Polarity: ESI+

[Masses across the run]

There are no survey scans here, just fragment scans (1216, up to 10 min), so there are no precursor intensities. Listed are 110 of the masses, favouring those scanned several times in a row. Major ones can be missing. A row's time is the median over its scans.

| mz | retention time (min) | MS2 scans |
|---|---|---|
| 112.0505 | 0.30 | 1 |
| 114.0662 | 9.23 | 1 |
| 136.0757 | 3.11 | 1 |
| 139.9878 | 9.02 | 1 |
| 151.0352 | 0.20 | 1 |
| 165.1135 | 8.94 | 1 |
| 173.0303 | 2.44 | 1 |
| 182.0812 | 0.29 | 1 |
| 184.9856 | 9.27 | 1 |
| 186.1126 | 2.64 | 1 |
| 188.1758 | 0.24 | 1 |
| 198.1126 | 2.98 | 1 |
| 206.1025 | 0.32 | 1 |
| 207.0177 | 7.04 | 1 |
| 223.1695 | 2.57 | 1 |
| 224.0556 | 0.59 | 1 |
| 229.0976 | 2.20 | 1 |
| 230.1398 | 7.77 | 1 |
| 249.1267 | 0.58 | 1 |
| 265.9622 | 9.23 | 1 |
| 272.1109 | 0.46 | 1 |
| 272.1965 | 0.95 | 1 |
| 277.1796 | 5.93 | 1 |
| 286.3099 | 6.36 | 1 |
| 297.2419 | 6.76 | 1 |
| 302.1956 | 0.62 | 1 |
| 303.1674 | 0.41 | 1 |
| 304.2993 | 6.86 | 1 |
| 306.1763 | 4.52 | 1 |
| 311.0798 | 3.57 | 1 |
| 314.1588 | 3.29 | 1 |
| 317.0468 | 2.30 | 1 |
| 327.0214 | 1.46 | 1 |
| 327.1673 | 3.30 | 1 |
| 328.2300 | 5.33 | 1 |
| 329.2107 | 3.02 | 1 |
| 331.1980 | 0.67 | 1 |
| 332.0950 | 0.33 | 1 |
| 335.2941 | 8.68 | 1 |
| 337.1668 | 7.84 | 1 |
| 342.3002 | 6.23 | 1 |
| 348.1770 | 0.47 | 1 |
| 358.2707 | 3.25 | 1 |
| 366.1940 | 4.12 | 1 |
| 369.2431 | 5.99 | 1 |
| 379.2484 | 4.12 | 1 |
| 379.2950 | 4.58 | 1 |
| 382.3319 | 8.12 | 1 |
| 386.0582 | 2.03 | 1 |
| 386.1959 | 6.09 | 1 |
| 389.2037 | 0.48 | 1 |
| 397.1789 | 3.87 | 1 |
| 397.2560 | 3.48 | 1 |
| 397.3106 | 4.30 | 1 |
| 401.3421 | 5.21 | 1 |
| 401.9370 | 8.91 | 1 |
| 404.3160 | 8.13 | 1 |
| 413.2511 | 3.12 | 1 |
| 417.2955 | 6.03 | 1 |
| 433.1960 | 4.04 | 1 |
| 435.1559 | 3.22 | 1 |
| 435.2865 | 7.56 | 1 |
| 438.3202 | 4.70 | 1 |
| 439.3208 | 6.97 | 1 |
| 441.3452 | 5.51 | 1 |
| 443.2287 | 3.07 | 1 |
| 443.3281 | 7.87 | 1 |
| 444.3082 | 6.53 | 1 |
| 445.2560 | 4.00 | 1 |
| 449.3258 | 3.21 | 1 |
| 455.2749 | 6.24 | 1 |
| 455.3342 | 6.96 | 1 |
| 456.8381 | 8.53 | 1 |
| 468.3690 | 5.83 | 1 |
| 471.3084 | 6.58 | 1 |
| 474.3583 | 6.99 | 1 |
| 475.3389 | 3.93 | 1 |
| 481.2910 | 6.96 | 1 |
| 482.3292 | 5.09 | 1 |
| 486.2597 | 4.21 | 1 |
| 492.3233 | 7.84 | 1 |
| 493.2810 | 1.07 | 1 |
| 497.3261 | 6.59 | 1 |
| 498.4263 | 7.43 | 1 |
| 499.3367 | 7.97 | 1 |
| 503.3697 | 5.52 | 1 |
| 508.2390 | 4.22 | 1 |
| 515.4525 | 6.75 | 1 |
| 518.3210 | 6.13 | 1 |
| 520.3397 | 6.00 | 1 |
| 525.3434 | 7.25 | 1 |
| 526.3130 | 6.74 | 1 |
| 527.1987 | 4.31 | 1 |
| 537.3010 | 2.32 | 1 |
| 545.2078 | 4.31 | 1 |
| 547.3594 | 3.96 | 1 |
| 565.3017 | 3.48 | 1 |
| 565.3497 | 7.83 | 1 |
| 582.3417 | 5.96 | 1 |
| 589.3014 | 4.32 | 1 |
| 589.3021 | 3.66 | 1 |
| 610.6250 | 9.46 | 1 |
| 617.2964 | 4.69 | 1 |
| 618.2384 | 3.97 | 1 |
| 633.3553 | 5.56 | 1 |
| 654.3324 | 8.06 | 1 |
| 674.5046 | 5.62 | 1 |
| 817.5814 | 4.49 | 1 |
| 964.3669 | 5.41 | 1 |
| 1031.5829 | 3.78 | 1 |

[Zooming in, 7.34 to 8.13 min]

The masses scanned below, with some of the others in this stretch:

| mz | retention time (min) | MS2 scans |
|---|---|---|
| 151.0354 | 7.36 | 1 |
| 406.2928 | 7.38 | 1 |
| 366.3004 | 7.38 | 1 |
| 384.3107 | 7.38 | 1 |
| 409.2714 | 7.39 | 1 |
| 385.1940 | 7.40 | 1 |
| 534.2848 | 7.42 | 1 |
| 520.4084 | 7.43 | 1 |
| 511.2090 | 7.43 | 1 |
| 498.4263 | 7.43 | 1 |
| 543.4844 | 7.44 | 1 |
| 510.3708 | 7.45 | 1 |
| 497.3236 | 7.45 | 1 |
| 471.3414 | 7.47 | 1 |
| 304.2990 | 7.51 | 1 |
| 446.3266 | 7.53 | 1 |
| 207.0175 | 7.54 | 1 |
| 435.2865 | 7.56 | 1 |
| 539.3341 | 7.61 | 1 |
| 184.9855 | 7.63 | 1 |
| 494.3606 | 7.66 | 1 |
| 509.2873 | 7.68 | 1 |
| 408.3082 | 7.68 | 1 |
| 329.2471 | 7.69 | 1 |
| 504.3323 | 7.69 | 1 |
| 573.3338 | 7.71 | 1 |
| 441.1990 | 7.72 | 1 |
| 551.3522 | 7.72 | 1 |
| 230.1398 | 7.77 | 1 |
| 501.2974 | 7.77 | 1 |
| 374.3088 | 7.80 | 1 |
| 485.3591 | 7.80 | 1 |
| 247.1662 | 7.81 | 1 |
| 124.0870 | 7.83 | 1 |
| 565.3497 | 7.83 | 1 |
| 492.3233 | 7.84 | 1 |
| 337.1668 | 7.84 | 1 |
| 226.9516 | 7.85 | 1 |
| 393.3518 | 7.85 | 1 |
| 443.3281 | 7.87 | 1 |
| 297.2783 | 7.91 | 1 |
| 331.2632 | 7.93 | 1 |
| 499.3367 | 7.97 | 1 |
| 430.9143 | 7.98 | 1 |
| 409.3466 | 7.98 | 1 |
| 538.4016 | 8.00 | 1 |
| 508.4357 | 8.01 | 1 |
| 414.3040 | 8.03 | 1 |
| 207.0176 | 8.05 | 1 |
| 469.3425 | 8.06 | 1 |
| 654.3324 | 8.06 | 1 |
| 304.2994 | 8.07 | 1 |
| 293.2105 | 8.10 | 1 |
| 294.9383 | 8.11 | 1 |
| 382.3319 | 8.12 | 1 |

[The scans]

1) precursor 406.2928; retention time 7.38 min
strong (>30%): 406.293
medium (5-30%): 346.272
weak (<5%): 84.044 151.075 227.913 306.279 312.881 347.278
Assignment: Likely formula C22H41NO4 ([M+Na]+, ion C22H41NNaO4+). This ion alone may not settle the call.
Assigned peaks: m/z 84.044 C4H6NO+; m/z 151.075 C9H11O2+; m/z 306.279 C20H36NO+; m/z 346.272 C20H37NNaO2+ loss of C2H4O2; m/z 406.293 C22H41NNaO4+ (precursor)

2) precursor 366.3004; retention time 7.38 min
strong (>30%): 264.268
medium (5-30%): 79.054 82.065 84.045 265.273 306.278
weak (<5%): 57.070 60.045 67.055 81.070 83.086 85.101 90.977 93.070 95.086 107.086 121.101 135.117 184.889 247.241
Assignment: Ion formula C22H40NO3+; adduct and structure open.
Assigned peaks: m/z 79.054 C6H7+; m/z 82.065 C5H8N+; m/z 84.045 C4H6NO+; m/z 93.070 C7H9+; m/z 264.268 C18H34N+; m/z 306.278 C20H36NO+ loss of C2H4O2

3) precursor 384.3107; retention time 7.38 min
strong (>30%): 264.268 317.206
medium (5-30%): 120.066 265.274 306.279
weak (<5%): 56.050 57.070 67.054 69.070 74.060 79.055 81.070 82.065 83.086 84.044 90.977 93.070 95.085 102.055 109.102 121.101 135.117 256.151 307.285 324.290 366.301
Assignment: Appears at about the same time as scan 1, and the two masses fit one molecule, C22H41NO4, as [M+Na]+ there and [M+H]+ here. That would make the ion C22H42NO4+.
Assigned peaks: m/z 82.065 C5H8N+; m/z 102.055 C4H8NO2+; m/z 120.066 C4H10NO3+; m/z 121.101 C9H13+; m/z 264.268 C18H34N+; m/z 306.279 C20H36NO+ loss of C2H6O3

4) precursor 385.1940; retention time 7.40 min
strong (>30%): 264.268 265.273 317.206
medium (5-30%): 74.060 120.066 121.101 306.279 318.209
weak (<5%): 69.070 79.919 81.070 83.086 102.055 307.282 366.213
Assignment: By mass alone: 121.101 C9H13+, 120.066 C4H10NO3+, 74.060 C3H8NO+. No formula scored well. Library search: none.

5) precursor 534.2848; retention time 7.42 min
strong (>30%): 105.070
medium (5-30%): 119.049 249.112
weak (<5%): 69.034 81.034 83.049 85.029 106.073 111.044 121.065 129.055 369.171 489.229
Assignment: Ranked ion formulas (unconfirmed): C32H40NO6+ 0.80. If C32H40NO6+: peaks explained: 249.112 C14H17O4+, 119.049 C8H7O+, 105.070 C8H9+. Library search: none.

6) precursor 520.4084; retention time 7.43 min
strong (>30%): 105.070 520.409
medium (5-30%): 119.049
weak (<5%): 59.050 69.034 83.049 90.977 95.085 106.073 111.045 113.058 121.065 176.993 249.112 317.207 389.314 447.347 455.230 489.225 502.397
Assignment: Tentative composition C28H55N3NaO4+. This ion alone may not settle the call.
Assigned peaks: m/z 105.070 C8H9+; m/z 119.049 C8H7O+; m/z 121.065 C8H9O+; m/z 249.112 C14H17O4+; m/z 389.314 C22H42N2NaO2+; m/z 520.409 C28H55N3NaO4+ (precursor)

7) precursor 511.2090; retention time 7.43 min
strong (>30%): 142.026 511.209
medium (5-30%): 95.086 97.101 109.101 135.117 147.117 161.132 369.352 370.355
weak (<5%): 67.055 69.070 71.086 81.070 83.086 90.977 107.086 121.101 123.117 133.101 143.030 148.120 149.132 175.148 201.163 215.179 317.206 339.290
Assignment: Tentative composition C30H32NaO6+. This scan alone may not settle the call.
Assigned peaks: m/z 81.070 C6H9+; m/z 95.086 C7H11+; m/z 97.101 C7H13+; m/z 109.101 C8H13+; m/z 135.117 C10H15+; m/z 142.026 C6H6O4+•; m/z 147.117 C11H15+; m/z 161.132 C12H17+; m/z 175.148 C13H19+; m/z 511.209 C30H32NaO6+ (precursor)

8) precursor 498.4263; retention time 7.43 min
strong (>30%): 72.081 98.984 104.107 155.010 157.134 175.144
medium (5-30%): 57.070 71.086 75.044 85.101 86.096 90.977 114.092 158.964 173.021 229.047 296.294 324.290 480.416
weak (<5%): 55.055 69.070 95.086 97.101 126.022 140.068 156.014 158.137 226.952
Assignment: Tentative composition C28H56N3O4+.
Assigned peaks: m/z 57.070 C4H9+; m/z 71.086 C5H11+; m/z 72.081 C4H10N+; m/z 75.044 C3H7O2+; m/z 85.101 C6H13+; m/z 86.096 C5H12N+; m/z 97.101 C7H13+; m/z 104.107 C5H14NO+; m/z 114.092 C6H12NO+; m/z 157.134 C8H17N2O+; m/z 175.144 C8H19N2O2+; m/z 296.294 C19H38NO+; m/z 324.290 C20H38NO2+; m/z 480.416 C28H54N3O3+ loss of H2O

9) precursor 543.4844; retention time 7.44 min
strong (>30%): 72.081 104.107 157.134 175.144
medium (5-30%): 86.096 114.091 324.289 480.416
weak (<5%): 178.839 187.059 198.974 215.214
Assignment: By mass alone: 157.134 C8H17N2O+, 114.091 C6H12NO+, 104.107 C5H14NO+, 86.096 C5H12N+, 72.081 C4H10N+. Often a marker: 104.107 (choline); isomers are possible. Ranked ion formulas (unconfirmed): C30H63N4O4+ 0.16. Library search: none.

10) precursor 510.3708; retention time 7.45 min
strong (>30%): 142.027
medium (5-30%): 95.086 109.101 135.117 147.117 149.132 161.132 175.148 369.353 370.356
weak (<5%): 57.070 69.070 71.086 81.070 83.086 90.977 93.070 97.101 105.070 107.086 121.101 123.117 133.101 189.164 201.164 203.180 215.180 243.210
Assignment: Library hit: CC(C)CCCC(C)C1CCC2C3CC=C4CC(OP(=O)(O)OCCN)CCC4(C)C3CCC12C; C29H52NO4P; [M+H]+. Regioisomers cannot be ruled out by MS2.
Assigned peaks: m/z 69.070 C5H9+; m/z 71.086 C5H11+ (piece *CCC(C)C); m/z 81.070 C6H9+; m/z 83.086 C6H11+; m/z 93.070 C7H9+; m/z 95.086 C7H11+; m/z 97.101 C7H13+; m/z 105.070 C8H9+; m/z 107.086 C8H11+; m/z 109.101 C8H13+; m/z 121.101 C9H13+; m/z 123.117 C9H15+; m/z 133.101 C10H13+; m/z 135.117 C10H15+; m/z 142.027 C2H9NO4P+; m/z 147.117 C11H15+; m/z 149.132 C11H17+; m/z 161.132 C12H17+; m/z 175.148 C13H19+; m/z 189.164 C14H21+; m/z 201.164 C15H21+; m/z 203.180 C15H23+; m/z 215.180 C16H23+; m/z 243.210 C18H27+; m/z 369.353 C27H45+ (piece *C1CCC2(C)C(=CCC3C2CCC2(C)C(C(C)CCCC(C)C)CCC32)C1)

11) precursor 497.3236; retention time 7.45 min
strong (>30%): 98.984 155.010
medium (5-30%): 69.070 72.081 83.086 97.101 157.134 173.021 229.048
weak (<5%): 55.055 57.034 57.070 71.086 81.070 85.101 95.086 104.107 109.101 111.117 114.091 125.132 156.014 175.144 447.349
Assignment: Lipid LPG O-18:1 (C24H49O8P, [M+H]+); chains and positions are not fixed.
Assigned peaks: m/z 57.034 C3H5O+; m/z 69.070 C5H9+; m/z 71.086 C5H11+; m/z 83.086 C6H11+; m/z 97.101 C7H13+; m/z 98.984 H4O4P+; m/z 155.010 C3H8O5P+; m/z 173.021 C3H10O6P+; m/z 229.048 C6H14O7P+

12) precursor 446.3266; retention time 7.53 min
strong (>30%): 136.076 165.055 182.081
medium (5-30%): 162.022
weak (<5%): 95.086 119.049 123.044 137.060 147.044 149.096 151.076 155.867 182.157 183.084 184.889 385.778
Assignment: Ion formula C27H44NO4+; adduct and structure open.
Assigned peaks: m/z 119.049 C8H7O+; m/z 123.044 C7H7O2+; m/z 136.076 C8H10NO+; m/z 165.055 C9H9O3+; m/z 182.081 C9H12NO3+

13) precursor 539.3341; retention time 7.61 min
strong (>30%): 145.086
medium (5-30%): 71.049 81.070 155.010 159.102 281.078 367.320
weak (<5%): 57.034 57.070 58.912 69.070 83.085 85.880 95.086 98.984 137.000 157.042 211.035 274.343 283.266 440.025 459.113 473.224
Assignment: Tentative composition C26H52O9P+.
Assigned peaks: m/z 57.070 C4H9+; m/z 71.049 C4H7O+; m/z 81.070 C6H9+; m/z 137.000 C3H6O4P+; m/z 145.086 C7H13O3+; m/z 155.010 C3H8O5P+; m/z 159.102 C8H15O3+; m/z 281.078 C10H18O7P+; m/z 367.320 C23H43O3+

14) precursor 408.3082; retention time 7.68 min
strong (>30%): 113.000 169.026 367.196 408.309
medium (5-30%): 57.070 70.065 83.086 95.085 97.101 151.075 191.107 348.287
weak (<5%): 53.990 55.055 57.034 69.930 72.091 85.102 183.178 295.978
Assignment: Precursor loses C2H4O2 to 348.287. By mass alone: 97.101 C7H13+, 95.085 C7H11+, 85.102 C6H13+, 83.086 C6H11+, 70.065 C4H8N+, 57.070 C4H9+, 57.034 C3H5O+, 55.055 C4H7+. No formula scored well. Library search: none.

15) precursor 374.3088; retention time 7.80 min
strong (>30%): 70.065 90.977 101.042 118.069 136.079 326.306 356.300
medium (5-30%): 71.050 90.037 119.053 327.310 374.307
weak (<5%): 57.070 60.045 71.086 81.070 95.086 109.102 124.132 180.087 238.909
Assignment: Precursor loses H2O to 356.300, CH4S to 326.306. By mass alone: 71.050 C4H7O+, 70.065 C4H8N+. Often a marker: 70.065 (proline immonium); isomers are possible. Ranked ion formulas (unconfirmed): C21H44NO2S+ 0.34. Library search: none.

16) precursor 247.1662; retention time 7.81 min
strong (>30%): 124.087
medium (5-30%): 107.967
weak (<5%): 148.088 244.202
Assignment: Ion formula C12H19N6+; adduct and structure open.
Assigned peaks: m/z 124.087 C6H10N3+; m/z 148.088 C8H10N3+ loss of C4H9N3

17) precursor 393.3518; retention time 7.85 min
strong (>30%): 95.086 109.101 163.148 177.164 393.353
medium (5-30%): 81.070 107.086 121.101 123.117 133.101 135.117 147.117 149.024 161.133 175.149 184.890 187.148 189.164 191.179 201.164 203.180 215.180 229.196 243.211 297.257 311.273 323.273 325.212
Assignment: Ion formula C29H45+; adduct and structure open.
Assigned peaks: m/z 81.070 C6H9+; m/z 95.086 C7H11+; m/z 107.086 C8H11+; m/z 109.101 C8H13+; m/z 121.101 C9H13+; m/z 123.117 C9H15+; m/z 133.101 C10H13+; m/z 135.117 C10H15+; m/z 147.117 C11H15+; m/z 161.133 C12H17+; m/z 163.148 C12H19+; m/z 175.149 C13H19+; m/z 177.164 C13H21+; m/z 187.148 C14H19+; m/z 189.164 C14H21+; m/z 191.179 C14H23+; m/z 201.164 C15H21+; m/z 203.180 C15H23+; m/z 215.180 C16H23+; m/z 229.196 C17H25+; m/z 243.211 C18H27+; m/z 297.257 C22H33+ loss of C7H12; m/z 311.273 C23H35+ loss of C6H10; m/z 323.273 C24H35+ loss of C5H10; m/z 393.353 C29H45+ (precursor)

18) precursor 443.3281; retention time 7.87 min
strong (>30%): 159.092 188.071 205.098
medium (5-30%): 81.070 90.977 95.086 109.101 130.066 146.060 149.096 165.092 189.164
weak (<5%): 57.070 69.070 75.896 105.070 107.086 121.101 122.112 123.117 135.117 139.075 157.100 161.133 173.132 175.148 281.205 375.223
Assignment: Formula C27H42N2O3, ion [M+H]+. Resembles C16:0 N-Acyl Tryptophan (CCCCCCCCCCCCCCCC(=O)NC(Cc1c[nH]c2ccccc12)C(=O)O) but not peak for peak; possibly an isomer. The spectrum does not place double bonds or branches.
Assigned peaks: m/z 57.070 C4H9+; m/z 130.066 C9H8N+; m/z 146.060 C9H8NO+; m/z 159.092 C10H11N2+; m/z 188.071 C11H10NO2+; m/z 205.098 C11H13N2O2+

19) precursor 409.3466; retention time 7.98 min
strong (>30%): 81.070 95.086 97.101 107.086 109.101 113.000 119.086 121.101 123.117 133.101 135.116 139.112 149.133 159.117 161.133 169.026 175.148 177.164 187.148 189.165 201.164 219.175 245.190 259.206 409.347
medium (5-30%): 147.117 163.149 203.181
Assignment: Tentative composition C29H45O+.
Assigned peaks: m/z 81.070 C6H9+; m/z 95.086 C7H11+; m/z 97.101 C7H13+; m/z 107.086 C8H11+; m/z 109.101 C8H13+; m/z 119.086 C9H11+; m/z 121.101 C9H13+; m/z 123.117 C9H15+; m/z 133.101 C10H13+; m/z 135.116 C10H15+; m/z 139.112 C9H15O+; m/z 147.117 C11H15+; m/z 149.133 C11H17+; m/z 159.117 C12H15+; m/z 161.133 C12H17+; m/z 163.149 C12H19+; m/z 175.148 C13H19+; m/z 177.164 C13H21+; m/z 187.148 C14H19+; m/z 201.164 C15H21+; m/z 219.175 C15H23O+; m/z 245.190 C17H25O+; m/z 259.206 C18H27O+; m/z 409.347 C29H45O+ (precursor)

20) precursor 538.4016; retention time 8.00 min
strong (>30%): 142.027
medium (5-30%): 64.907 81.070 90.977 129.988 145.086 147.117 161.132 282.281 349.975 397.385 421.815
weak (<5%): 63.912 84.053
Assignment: Ion formula C31H57NO4P+; adduct and structure open.
Assigned peaks: m/z 81.070 C6H9+; m/z 142.027 C2H9NO4P+; m/z 147.117 C11H15+; m/z 161.132 C12H17+; m/z 397.385 C29H49+
Candidates for C31H56NO4P [M+H]+, with the chance of each: CCC(CCC(C)C1CCC2C3CC=C4CC(OP(=O)(O)OCCN)CCC4(C)C3CCC12C)C(C)C: 13%; CC(C)CCCC(C)C1CCC2C3CC=C4CC(C(O)(CN(C)C)P(=O)(O)O)CCC4(C)C3CCC12C: 3%; none of these: 84%

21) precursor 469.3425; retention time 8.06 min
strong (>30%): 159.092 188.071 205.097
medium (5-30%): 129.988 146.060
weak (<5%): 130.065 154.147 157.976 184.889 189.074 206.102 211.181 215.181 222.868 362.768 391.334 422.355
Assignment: Ion formula C29H45N2O3+; adduct and structure open.
Assigned peaks: m/z 146.060 C9H8NO+; m/z 159.092 C10H11N2+; m/z 188.071 C11H10NO2+; m/z 205.097 C11H13N2O2+

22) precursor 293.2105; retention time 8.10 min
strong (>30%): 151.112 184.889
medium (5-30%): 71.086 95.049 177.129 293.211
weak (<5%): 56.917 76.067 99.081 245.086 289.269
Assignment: Ion formula C18H29O3+; adduct and structure open.
Assigned peaks: m/z 71.086 C5H11+; m/z 95.049 C6H7O+; m/z 151.112 C10H15O+; m/z 293.211 C18H29O3+ (precursor)

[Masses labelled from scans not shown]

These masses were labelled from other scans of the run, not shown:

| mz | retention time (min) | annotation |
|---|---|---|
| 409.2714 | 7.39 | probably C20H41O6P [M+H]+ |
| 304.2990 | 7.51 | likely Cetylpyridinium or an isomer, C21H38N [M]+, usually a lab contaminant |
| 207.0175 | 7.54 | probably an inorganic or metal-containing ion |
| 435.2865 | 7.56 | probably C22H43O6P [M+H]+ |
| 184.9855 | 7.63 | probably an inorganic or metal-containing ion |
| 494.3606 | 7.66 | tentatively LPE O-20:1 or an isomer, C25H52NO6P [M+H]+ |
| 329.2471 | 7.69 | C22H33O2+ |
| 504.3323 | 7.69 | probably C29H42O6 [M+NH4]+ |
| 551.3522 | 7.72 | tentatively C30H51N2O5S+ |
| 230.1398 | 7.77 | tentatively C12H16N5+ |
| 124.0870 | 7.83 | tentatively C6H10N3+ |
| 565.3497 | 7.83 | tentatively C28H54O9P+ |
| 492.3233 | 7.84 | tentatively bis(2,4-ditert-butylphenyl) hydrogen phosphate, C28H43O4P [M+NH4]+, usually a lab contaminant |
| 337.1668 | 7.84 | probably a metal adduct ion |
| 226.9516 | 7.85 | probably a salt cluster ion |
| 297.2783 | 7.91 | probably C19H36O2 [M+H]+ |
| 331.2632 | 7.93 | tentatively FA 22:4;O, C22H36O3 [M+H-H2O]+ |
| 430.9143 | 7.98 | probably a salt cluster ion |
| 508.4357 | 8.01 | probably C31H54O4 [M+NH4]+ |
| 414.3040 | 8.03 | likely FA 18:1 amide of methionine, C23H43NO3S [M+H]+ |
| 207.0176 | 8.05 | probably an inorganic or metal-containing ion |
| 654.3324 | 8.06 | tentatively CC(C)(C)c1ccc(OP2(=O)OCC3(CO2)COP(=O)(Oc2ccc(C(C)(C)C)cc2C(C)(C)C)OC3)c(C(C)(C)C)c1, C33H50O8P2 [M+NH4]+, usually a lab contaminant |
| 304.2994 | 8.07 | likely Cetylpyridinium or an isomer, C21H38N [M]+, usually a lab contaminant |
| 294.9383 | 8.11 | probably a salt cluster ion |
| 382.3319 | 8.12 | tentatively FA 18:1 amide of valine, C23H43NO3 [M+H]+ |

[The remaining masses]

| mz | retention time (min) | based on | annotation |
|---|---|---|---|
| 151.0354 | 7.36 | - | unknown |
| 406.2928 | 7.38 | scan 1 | probably C22H41NO4 [M+Na]+ |
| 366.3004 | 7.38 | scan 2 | C22H40NO3+ |
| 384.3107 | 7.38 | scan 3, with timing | probably [M+H]+ of the molecule that gives 406.2928 (C22H41NO4) |
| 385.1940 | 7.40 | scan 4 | unknown |
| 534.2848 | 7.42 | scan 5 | unknown |
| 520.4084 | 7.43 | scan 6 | tentatively C28H55N3NaO4+ |
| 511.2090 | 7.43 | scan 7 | tentatively C30H32NaO6+ |
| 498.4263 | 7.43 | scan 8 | tentatively C28H56N3O4+ |
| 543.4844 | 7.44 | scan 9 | unknown |
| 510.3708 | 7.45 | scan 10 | putatively CC(C)CCCC(C)C1CCC2C3CC=C4CC(OP(=O)(O)OCCN)CCC4(C)C3CCC12C, C29H52NO4P [M+H]+ |
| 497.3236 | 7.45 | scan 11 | LPG O-18:1, C24H49O8P [M+H]+ |
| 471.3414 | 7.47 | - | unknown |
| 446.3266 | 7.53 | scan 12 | C27H44NO4+ |
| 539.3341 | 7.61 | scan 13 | tentatively C26H52O9P+ |
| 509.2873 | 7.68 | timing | probably [M+Na]+ of the molecule that gives 504.3323 (C29H42O6) |
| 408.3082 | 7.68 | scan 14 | unknown |
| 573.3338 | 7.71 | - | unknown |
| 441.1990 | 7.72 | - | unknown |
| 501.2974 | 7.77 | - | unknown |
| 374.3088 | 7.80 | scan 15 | unknown |
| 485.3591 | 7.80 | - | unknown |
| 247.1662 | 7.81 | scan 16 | C12H19N6+ |
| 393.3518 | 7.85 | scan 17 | C29H45+ |
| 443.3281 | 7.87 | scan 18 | tentatively C16:0 N-Acyl Tryptophan or an isomer, C27H42N2O3 [M+H]+ |
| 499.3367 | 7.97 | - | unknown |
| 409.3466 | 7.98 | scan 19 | tentatively C29H45O+ |
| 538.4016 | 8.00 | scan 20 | C31H57NO4P+ |
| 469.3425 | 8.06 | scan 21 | C29H45N2O3+ |
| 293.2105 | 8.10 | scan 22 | C18H29O3+ |

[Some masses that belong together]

- At 7.38 min, 2 masses probably come from one molecule, C22H41NO4: 406.2928 [M+Na]+ and 384.3107 [M+H]+.
- At 7.69 min, 2 masses probably come from one molecule, C29H42O6: 504.3323 [M+NH4]+ and 509.2873 [M+Na]+.